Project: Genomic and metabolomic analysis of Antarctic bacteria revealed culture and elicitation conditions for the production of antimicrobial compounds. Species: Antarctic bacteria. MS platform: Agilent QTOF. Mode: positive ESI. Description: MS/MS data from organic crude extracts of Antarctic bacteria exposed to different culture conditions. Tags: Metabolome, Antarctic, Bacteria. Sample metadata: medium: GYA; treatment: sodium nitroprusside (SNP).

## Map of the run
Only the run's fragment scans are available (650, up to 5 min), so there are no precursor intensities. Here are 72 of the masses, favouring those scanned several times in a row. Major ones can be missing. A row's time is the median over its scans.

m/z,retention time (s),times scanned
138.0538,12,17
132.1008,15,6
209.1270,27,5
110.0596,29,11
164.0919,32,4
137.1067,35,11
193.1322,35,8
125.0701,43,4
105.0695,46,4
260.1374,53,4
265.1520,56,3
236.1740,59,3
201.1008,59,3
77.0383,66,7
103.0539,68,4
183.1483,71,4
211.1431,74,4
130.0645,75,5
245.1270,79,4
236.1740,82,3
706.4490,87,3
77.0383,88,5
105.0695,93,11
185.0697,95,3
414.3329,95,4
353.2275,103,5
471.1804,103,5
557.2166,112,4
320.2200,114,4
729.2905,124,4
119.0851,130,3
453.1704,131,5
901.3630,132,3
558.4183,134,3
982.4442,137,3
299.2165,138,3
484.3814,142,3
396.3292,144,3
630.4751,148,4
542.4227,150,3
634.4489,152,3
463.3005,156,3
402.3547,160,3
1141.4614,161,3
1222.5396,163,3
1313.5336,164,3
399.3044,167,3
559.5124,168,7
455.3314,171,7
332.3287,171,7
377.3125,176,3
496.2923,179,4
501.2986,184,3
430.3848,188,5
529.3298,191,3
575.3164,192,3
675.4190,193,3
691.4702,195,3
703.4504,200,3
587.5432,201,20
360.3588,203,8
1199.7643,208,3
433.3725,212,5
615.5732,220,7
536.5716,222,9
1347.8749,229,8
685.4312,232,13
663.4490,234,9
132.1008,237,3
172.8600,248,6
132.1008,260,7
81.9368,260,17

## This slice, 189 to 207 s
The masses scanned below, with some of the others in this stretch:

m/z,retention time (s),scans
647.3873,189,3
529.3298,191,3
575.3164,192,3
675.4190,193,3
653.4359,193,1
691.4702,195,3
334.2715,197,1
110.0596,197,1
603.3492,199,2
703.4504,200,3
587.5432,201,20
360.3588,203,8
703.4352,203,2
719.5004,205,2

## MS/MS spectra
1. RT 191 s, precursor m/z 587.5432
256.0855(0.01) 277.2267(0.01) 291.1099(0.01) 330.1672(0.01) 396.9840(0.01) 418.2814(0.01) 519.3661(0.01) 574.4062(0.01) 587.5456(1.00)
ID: Composition C36H72N2NaO2+; not identified further. Another ion of the same compound would help confirm this.

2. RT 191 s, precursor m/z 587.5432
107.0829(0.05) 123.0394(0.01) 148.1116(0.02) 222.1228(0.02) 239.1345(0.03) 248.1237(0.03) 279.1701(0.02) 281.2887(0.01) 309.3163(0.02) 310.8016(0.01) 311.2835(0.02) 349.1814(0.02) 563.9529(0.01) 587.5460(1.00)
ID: Composition C36H72N2NaO2+; not identified further. Another ion of the same compound would help confirm this.

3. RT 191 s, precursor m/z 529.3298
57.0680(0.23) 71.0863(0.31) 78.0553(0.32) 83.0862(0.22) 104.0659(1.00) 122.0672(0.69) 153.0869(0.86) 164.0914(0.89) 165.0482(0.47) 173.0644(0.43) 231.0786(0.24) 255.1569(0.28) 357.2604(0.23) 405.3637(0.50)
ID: Ranked ion formulas (unconfirmed): C27H49N2O6S+ 0.21. Fragments with one fitting formula: 83.0862 C6H11+, 78.0553 C2H8NO2+, 71.0863 C5H11+.

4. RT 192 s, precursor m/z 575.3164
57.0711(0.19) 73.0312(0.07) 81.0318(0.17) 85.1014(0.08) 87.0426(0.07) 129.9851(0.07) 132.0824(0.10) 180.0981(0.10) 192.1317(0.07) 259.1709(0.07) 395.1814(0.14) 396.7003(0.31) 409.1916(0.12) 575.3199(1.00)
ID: Fragments with one fitting formula: 87.0426 C4H7O2+, 85.1014 C6H13+, 57.0711 C4H9+.

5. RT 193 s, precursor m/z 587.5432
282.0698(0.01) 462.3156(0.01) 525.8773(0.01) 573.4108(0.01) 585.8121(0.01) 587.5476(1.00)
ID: Composition C36H72N2NaO2+; not identified further. Another ion of the same compound would help confirm this.

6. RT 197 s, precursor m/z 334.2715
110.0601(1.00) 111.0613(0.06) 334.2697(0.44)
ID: Best ion formula, uncertain: C21H36NO2+.
Possible structures for C21H35NO2 [M+H]+ (probability): N-(4-hydroxyphenyl)pentadecanamide, CCCCCCCCCCCCCCC(=O)Nc1ccc(O)cc1 18%; N-(4-heptoxyphenyl)octanamide, CCCCCCCOc1ccc(NC(=O)CCCCCCC)cc1 6%; other 76%
Fragment ions: 334.2697 = C21H36NO2+ precursor; 110.0601 = C6H8NO+

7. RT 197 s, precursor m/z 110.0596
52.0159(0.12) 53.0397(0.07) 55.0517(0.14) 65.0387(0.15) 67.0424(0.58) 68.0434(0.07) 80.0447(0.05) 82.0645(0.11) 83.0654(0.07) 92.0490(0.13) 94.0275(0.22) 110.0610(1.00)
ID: Composition C6H8NO+; not identified further. Likely class: Pyridines and derivatives. A better scan would help confirm this.
Fragment ions: 110.0610 = C6H8NO+ precursor; 94.0275 = C5H4NO+ (CH4 lost); 92.0490 = C6H6N+ (H2O lost); 82.0645 = C5H8N+ (CO lost); 65.0387 = C5H5+ (CH3NO lost); 53.0397 = C4H5+ (C2H3NO lost)

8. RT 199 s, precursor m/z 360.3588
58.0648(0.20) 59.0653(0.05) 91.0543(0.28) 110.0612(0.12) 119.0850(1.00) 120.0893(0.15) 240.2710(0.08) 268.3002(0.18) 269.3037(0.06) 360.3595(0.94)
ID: Composition C25H46N+; not identified further. Likely class: Benzene and substituted derivatives. A better scan would help confirm this.
Fragment ions: 360.3595 = C25H46N+ precursor; 268.3002 = C18H38N+ (C7H8 lost); 119.0850 = C9H11+; 91.0543 = C7H7+; 58.0648 = C3H8N+

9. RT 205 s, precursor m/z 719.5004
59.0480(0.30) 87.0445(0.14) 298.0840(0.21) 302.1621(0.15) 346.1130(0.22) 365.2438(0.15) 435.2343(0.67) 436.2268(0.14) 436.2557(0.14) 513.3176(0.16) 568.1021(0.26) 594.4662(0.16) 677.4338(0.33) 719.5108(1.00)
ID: Fragments with one fitting formula: 87.0445 C4H7O2+, 59.0480 C3H7O+.

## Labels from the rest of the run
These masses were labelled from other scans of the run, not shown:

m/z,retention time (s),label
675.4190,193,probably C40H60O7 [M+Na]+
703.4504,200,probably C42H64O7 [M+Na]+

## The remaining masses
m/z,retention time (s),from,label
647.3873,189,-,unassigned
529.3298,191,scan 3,unassigned
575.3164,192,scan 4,unassigned
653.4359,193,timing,probably [M+H]+ of the molecule that gives 675.4190 (C40H60O7)
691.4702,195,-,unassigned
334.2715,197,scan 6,tentatively C21H36NO2+
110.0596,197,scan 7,probably C6H8NO+
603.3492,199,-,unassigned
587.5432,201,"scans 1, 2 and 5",probably C36H72N2NaO2+
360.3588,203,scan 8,probably C25H46N+
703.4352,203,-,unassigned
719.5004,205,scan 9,unassigned

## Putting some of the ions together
- At 193 s, 2 masses probably come from one molecule, C40H60O7: 675.4190 [M+Na]+ and 653.4359 [M+H]+.